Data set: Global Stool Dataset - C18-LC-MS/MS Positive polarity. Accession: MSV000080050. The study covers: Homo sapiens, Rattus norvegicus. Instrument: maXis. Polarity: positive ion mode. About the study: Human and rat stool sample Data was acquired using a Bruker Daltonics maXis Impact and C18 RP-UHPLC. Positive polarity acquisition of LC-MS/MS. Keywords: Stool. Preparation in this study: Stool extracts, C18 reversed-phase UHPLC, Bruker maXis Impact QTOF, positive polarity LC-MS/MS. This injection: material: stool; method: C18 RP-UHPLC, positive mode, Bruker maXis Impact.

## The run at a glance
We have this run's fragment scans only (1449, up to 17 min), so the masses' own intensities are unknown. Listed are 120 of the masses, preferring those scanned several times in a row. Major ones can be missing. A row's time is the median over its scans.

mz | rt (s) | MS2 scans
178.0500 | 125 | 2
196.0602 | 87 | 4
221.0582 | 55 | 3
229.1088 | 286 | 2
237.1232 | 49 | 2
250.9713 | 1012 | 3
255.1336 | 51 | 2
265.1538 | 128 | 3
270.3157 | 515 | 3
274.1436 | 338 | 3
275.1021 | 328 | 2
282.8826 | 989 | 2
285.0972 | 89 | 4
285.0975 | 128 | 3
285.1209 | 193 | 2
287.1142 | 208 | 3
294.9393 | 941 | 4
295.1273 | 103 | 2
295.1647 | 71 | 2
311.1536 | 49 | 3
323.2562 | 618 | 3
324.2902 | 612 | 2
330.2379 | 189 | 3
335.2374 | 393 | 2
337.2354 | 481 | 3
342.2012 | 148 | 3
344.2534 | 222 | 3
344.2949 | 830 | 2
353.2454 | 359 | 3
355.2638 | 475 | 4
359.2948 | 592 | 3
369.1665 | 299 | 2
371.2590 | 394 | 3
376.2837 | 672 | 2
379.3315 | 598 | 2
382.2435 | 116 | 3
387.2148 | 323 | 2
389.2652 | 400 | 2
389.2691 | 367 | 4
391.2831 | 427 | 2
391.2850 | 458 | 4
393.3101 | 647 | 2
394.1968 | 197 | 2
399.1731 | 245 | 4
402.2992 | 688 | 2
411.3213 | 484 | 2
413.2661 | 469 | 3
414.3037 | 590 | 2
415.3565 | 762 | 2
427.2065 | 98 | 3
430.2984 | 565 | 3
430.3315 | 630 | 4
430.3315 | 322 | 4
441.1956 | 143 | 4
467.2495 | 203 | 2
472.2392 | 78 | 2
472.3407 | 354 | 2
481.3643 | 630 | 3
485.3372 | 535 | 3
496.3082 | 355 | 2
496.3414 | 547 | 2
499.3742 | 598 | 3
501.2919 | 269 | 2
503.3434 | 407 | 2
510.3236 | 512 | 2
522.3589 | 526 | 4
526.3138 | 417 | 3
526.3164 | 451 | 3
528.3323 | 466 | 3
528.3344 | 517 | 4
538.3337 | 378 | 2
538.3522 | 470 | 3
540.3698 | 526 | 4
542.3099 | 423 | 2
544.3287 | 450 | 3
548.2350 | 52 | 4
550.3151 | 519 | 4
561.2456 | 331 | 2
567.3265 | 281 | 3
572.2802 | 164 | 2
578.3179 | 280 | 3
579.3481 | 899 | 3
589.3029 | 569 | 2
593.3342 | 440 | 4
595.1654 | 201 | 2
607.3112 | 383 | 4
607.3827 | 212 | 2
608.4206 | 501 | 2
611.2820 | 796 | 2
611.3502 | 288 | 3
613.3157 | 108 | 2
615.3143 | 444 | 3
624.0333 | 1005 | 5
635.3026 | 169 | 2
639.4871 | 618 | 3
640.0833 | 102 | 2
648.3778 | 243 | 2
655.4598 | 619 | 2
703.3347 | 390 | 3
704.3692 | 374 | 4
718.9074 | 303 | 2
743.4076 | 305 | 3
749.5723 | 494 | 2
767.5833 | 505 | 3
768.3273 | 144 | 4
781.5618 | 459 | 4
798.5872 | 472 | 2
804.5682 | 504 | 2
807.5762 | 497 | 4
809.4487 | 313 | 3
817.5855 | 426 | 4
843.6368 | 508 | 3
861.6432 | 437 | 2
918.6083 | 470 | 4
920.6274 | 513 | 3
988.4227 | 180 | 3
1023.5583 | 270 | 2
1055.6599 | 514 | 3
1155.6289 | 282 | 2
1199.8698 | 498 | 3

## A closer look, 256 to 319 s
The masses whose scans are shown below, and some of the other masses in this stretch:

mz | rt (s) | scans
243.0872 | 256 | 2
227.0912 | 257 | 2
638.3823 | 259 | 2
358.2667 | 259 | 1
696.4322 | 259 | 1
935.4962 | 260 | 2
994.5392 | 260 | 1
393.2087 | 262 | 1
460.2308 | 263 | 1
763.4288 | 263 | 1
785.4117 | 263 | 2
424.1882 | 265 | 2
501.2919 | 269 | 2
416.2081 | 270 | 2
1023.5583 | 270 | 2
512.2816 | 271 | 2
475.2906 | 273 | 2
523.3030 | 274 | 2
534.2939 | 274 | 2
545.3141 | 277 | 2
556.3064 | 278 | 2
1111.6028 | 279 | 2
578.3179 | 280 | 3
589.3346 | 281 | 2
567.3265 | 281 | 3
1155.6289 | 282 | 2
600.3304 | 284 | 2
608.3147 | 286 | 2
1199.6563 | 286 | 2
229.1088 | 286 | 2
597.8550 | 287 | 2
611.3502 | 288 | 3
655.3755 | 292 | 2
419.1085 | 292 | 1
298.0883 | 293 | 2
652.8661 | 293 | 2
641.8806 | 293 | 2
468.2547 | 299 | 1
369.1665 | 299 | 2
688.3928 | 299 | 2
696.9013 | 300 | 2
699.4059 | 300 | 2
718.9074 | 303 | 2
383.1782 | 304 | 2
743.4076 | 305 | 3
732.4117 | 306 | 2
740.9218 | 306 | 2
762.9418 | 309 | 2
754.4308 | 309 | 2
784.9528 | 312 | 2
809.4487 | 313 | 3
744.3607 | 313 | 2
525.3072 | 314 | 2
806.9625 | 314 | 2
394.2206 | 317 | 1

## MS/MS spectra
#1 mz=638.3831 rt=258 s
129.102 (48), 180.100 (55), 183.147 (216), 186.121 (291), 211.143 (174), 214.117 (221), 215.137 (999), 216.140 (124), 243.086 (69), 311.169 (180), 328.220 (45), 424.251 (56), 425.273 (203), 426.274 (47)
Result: Likely formula C30H51N7O8 ([M+H]+, ion C30H52N7O8+). Class: Polypeptides.
Peaks: 129.102 = C6H13N2O+ | 211.143 = C11H19N2O2+ | 214.117 = C9H16N3O3+ | 215.137 = C10H19N2O3+

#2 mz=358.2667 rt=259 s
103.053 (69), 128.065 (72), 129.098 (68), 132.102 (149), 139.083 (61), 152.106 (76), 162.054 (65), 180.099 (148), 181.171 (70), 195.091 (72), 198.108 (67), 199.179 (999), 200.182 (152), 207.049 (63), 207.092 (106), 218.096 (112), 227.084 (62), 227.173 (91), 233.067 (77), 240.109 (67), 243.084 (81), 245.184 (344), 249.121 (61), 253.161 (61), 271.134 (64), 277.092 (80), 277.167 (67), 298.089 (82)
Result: Best ion formula, uncertain: C18H36N3O4+. A better scan would help confirm this.
Peaks: 103.053 = C8H7+ | 132.102 = C6H14NO2+ | 152.106 = C9H14NO+ | 162.054 = C9H8NO2+ | 181.171 = C11H21N2+ | 199.179 = C11H23N2O+ | 227.173 = C12H23N2O2+ | 245.184 = C12H25N2O3+
Chance of each structure for C18H35N3O4 [M+H]+: Leu-leu-leu, CC(C)CC(N)C(=O)NC(CC(C)C)C(=O)NC(CC(C)C)C(=O)O, p=0.22 | Ile-Ile-Ile, CCC(C)C(N)C(=O)NC(C(=O)NC(C(=O)O)C(C)CC)C(C)CC, p=0.10 | Leu-Ile-Ile, CCC(C)C(NC(=O)C(NC(=O)C(N)CC(C)C)C(C)CC)C(=O)O, p=0.07 | Leu-Leu-Ile, CCC(C)C(NC(=O)C(CC(C)C)NC(=O)C(N)CC(C)C)C(=O)O, p=0.04 | none of these, p=0.57

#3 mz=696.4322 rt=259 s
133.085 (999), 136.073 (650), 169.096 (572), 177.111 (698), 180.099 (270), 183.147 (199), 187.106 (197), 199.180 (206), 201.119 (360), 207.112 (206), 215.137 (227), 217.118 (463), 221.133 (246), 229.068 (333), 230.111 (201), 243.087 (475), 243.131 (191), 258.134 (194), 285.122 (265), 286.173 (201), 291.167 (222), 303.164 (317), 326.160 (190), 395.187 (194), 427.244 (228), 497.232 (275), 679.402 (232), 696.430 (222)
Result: Best ion formula, uncertain: C30H66NO16+. A better scan would help confirm this.
Peaks: 133.085 = C6H13O3+ | 177.111 = C8H17O4+ | 221.133 = C17H17+ | 243.087 = C11H15O6+ | 258.134 = C12H20NO5+ | 326.160 = C16H24NO6+ | 696.430 = C30H66NO16+ (precursor)

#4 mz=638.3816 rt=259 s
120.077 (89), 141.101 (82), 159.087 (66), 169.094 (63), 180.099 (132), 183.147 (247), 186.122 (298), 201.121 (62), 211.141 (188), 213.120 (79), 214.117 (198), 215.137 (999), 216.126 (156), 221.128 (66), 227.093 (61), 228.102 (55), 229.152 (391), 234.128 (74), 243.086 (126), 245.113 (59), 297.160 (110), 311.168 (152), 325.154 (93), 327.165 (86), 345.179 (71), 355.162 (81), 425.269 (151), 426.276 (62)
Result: Likely formula C30H51N7O8 ([M+H]+, ion C30H52N7O8+). Class: Polypeptides. A better scan would help confirm this.
Peaks: 141.101 = C7H13N2O+ | 159.087 = C5H11N4O2+ | 186.122 = C8H16N3O2+ | 214.117 = C9H16N3O3+ | 215.137 = C10H19N2O3+ | 221.128 = C12H17N2O2+ | 228.102 = C14H14NO2+ | 325.154 = C19H21N2O3+ | 327.165 = C14H23N4O5+ | 355.162 = C15H23N4O6+

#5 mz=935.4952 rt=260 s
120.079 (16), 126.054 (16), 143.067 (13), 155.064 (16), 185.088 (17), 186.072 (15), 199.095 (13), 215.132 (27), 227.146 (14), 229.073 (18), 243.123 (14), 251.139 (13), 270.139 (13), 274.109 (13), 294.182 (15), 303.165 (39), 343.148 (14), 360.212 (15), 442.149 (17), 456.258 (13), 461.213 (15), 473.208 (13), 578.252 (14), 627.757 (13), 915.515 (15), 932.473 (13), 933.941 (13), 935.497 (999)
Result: Tentatively COc1cc(C=CC(=O)NCCCCN(CCCN)C(=O)C=Cc2ccc(O)cc2)ccc1O or a related isomer (C26H33N3O5, [2M+H]+). Another ion of the same compound would help confirm this.
Peaks: 120.079 = C8H10N+ | 126.054 = C6H8NO2+ | 186.072 = C3H12N3O6+ | 251.139 = C13H19N2O3+ | 270.139 = C7H20N5O6+ | 303.165 = C12H23N4O5+ | 935.497 = C52H67N6O10+ (precursor)

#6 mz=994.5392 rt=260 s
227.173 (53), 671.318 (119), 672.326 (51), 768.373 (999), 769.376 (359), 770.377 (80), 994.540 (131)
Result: Best ion formula, uncertain: C46H76N9O15+.

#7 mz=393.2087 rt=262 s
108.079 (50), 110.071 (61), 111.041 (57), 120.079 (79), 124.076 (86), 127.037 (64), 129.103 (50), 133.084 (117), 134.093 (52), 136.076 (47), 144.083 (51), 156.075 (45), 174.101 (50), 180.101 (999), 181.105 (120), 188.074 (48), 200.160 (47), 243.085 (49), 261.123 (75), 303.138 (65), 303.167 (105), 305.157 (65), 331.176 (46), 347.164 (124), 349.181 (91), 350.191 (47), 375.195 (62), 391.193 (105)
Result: Best ion formula, uncertain: C16H34NaO9+. A better scan would help confirm this.

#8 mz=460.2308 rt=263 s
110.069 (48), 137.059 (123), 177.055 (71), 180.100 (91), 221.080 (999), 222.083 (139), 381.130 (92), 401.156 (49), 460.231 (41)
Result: Best ion formula, uncertain: C25H34NO7+.
Peaks: 137.059 = C8H9O2+ | 177.055 = C10H9O3+ | 180.100 = C10H14NO2+ | 221.080 = C12H13O4+ | 401.156 = C22H25O7+ loss of C3H9N | 460.231 = C25H34NO7+ (precursor)
Chance of each structure for C25H34NO7 [M]+: COc1cc(CC(CO)Oc2ccc(C=CC(=O)OCC[N+](C)(C)C)cc2OC)ccc1O (in silico), p=0.11 | none of these, p=0.89

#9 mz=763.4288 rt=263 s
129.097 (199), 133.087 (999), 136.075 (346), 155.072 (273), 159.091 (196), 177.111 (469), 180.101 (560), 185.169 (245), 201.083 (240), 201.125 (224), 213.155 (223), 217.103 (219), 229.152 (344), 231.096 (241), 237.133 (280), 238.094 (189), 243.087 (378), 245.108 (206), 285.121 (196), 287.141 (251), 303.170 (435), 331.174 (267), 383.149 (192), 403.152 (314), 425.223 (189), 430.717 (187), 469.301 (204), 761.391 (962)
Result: [2M+Na]+ of C16H34O9; best candidate, uncertain: Octaethylene glycol, OCCOCCOCCOCCOCCOCCOCCOCCO. Another ion of the same compound would help confirm this.
Peaks: 133.087 = C6H13O3+ | 177.111 = C8H17O4+ | 217.103 = C8H18NaO5+ | 237.133 = C10H21O6+ | 243.087 = C11H15O6+ | 469.301 = C22H45O10+

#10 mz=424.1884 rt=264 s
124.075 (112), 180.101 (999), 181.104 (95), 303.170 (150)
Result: Formula candidates: C20H30N3O5S+ 0.10.

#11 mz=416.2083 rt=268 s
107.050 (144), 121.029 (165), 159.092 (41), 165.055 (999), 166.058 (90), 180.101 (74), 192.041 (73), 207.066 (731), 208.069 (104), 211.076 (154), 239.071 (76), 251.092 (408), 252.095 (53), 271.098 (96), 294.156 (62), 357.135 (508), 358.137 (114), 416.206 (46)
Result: Best ion formula, uncertain: C23H30NO6+.
Peaks: 107.050 = C7H7O+ | 121.029 = C7H5O2+ | 165.055 = C9H9O3+ | 180.101 = C10H14NO2+ | 207.066 = C11H11O4+ | 211.076 = C14H11O2+ | 239.071 = C15H11O3+ | 251.092 = C13H15O5+ | 271.098 = C16H15O4+ | 357.135 = C20H21O6+ loss of C3H9N | 416.206 = C23H30NO6+ (precursor)

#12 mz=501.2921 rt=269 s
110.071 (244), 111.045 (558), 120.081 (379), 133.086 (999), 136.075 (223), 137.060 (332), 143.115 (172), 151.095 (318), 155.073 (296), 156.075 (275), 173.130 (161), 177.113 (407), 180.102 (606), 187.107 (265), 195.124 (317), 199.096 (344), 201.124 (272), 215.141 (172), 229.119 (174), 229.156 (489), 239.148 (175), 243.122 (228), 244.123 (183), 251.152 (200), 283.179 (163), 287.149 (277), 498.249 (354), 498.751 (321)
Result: Fragments with one fitting formula: 120.081 C8H10N+, 111.045 C6H7O2+. Often a marker: 120.081 (phenylalanine immonium); isomers are possible.

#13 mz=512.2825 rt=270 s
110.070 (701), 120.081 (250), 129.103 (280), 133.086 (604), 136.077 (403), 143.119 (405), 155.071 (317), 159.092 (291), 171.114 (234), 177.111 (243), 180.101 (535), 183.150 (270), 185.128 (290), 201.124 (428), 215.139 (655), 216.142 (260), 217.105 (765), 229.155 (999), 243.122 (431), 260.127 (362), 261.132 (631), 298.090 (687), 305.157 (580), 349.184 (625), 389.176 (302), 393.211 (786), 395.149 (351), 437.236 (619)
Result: Best ion formula, uncertain: C22H38N7O7+. The call may need more than this one scan.
Peaks: 110.070 = C5H8N3+ | 120.081 = C8H10N+ | 129.103 = C6H13N2O+ | 133.086 = C6H13O3+ | 136.077 = C8H10NO+ | 155.071 = C8H11O3+ | 159.092 = C10H11N2+ | 171.114 = C8H15N2O2+ | 180.101 = C10H14NO2+ | 183.150 = C10H19N2O+ | 185.128 = C9H17N2O2+ | 201.124 = C9H17N2O3+ | 215.139 = C10H19N2O3+ | 229.155 = C11H21N2O3+ | 260.127 = C15H18NO3+ | 389.176 = C14H25N6O7+ | 437.236 = C21H33N4O6+ loss of CH5N3O

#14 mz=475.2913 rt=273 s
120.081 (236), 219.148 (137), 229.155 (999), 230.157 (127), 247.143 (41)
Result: Composition C25H39N4O5+; not identified further.
Peaks: 120.081 = C8H10N+ | 219.148 = C13H19N2O+ | 229.155 = C11H21N2O3+ | 247.143 = C14H19N2O2+

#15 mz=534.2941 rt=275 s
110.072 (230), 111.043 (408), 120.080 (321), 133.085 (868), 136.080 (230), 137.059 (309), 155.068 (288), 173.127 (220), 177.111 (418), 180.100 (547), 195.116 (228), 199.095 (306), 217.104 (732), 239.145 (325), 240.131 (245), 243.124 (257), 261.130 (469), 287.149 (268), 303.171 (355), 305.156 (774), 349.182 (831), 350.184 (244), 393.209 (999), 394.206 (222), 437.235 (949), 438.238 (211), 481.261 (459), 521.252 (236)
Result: Fragments with one fitting formula: 120.080 C8H10N+. Often a marker: 120.080 (phenylalanine immonium); isomers are possible.

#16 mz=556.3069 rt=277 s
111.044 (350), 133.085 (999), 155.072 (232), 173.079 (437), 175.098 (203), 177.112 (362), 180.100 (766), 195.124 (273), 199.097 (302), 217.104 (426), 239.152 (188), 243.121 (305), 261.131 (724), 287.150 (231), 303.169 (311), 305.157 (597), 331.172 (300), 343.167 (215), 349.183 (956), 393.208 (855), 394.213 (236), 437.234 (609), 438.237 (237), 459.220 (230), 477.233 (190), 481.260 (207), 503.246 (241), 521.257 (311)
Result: Formula candidates: C28H46NO10+ 0.09.

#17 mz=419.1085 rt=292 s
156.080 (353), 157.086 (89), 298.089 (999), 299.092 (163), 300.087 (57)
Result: Fragments with one fitting formula: 156.080 C11H10N+. Formula candidates: C19H19N2O9+ 0.16; C20H23N2O4S2+ 0.14.

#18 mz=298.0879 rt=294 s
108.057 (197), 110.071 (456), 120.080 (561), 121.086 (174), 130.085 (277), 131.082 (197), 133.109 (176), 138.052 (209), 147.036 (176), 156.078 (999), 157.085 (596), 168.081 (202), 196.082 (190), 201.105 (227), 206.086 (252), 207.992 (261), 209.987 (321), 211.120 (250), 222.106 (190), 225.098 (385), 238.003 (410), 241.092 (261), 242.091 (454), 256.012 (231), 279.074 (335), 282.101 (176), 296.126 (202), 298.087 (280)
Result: Fragments with one fitting formula: 120.080 C8H10N+. Often a marker: 120.080 (phenylalanine immonium); isomers are possible.

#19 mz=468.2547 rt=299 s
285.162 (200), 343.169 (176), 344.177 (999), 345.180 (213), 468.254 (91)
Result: Best ion formula, uncertain: C31H34NO3+. May be an in-source fragment.
Peaks: 285.162 = C22H21+ | 343.169 = C24H23O2+ | 468.254 = C31H34NO3+ (precursor)

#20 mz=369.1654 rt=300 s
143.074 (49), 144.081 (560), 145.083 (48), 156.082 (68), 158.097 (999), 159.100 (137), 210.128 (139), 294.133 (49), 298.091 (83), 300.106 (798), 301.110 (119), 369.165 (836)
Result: Fragments with one fitting formula: 158.097 C11H12N+. Formula candidates: C17H25N2O7+ 0.26.

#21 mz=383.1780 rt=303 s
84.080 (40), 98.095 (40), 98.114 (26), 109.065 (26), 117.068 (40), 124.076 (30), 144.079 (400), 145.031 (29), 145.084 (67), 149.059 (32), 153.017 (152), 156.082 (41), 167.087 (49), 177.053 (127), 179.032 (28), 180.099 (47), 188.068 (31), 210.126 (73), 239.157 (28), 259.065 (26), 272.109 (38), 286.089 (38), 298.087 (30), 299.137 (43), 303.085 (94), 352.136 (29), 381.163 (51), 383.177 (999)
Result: Precursor loses C8H13NO5 to 180.099. Fragments with one fitting formula: 98.095 C6H12N+, 84.080 C5H10N+.

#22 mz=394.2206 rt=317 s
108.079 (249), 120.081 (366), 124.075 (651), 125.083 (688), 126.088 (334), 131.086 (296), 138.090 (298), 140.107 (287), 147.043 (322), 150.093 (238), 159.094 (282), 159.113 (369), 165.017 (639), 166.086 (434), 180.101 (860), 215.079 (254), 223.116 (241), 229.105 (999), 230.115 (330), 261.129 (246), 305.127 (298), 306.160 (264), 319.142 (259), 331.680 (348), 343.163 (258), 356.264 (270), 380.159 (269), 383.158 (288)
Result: Fragments with one fitting formula: 131.086 C10H11+, 120.081 C8H10N+. Often a marker: 120.081 (phenylalanine immonium); isomers are possible.

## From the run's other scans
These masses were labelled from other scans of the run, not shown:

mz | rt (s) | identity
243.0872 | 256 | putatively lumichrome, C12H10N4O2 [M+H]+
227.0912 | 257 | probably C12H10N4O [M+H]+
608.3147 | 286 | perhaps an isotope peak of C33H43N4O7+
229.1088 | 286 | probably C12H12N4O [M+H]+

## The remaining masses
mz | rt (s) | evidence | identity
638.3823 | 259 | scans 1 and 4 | probably C30H51N7O8 [M+H]+
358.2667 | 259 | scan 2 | tentatively C18H36N3O4+
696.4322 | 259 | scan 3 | tentatively C30H66NO16+, in a PEG-type series, so probably a contaminant
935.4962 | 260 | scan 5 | tentatively COc1cc(C=CC(=O)NCCCCN(CCCN)C(=O)C=Cc2ccc(O)cc2)ccc1O or an isomer, C26H33N3O5 [2M+H]+
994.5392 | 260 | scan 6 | tentatively C46H76N9O15+
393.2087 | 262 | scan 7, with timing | probably [M+Na]+ of the molecule that gives 763.4288 (tentatively Octaethylene glycol), usually a lab contaminant
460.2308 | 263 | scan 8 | tentatively C25H34NO7+
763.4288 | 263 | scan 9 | tentatively Octaethylene glycol, C16H34O9 [2M+Na]+, usually a lab contaminant
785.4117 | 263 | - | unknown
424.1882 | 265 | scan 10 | unknown
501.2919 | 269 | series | probably an ethoxylated polymer, in a series with steps of C2H4O
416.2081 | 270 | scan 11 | tentatively C23H30NO6+
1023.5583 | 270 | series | probably an ethoxylated polymer, in a series with steps of C2H4O
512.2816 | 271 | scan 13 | tentatively C22H38N7O7+
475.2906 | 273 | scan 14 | C25H39N4O5+
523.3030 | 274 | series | probably an ethoxylated polymer, in a series with steps of C2H4O
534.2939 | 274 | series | probably an ethoxylated polymer, in a series with steps of C2H4O
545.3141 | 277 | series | probably an ethoxylated polymer, in a series with steps of C2H4O
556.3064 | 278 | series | probably an ethoxylated polymer, in a series with steps of C2H4O
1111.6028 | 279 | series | probably an ethoxylated polymer, in a series with steps of C2H4O
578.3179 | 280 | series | probably an ethoxylated polymer, in a series with steps of C2H4O
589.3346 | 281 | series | probably an ethoxylated polymer, in a series with steps of C2H4O
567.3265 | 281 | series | probably an ethoxylated polymer, in a series with steps of C2H4O
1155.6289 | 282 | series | probably an ethoxylated polymer, in a series with steps of C2H4O
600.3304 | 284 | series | probably an ethoxylated polymer, in a series with steps of C2H4O
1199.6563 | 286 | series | probably an ethoxylated polymer, in a series with steps of C2H4O
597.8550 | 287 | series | probably an ethoxylated polymer, in a series with steps of C2H4O
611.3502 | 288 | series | probably an ethoxylated polymer, in a series with steps of C2H4O
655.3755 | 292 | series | probably an ethoxylated polymer, in a series with steps of C2H4O
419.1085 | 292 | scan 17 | unknown
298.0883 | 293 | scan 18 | unknown
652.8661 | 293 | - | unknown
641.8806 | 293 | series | probably an ethoxylated polymer, in a series with steps of C2H4O
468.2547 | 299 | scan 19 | tentatively C31H34NO3+
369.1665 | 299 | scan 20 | unknown
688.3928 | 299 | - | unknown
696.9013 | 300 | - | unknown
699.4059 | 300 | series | probably an ethoxylated polymer, in a series with steps of C2H4O
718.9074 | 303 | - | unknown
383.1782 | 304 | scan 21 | unknown
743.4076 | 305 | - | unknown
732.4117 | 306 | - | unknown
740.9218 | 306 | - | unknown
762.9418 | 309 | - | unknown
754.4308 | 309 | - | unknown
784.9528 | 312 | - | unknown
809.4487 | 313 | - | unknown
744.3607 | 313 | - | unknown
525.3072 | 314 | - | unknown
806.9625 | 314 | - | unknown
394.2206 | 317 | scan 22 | unknown

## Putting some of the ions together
- At 263 s, 2 masses probably come from one molecule, tentatively Octaethylene glycol (C16H34O9), usually a lab contaminant: 763.4288 [2M+Na]+ and 393.2087 [M+Na]+.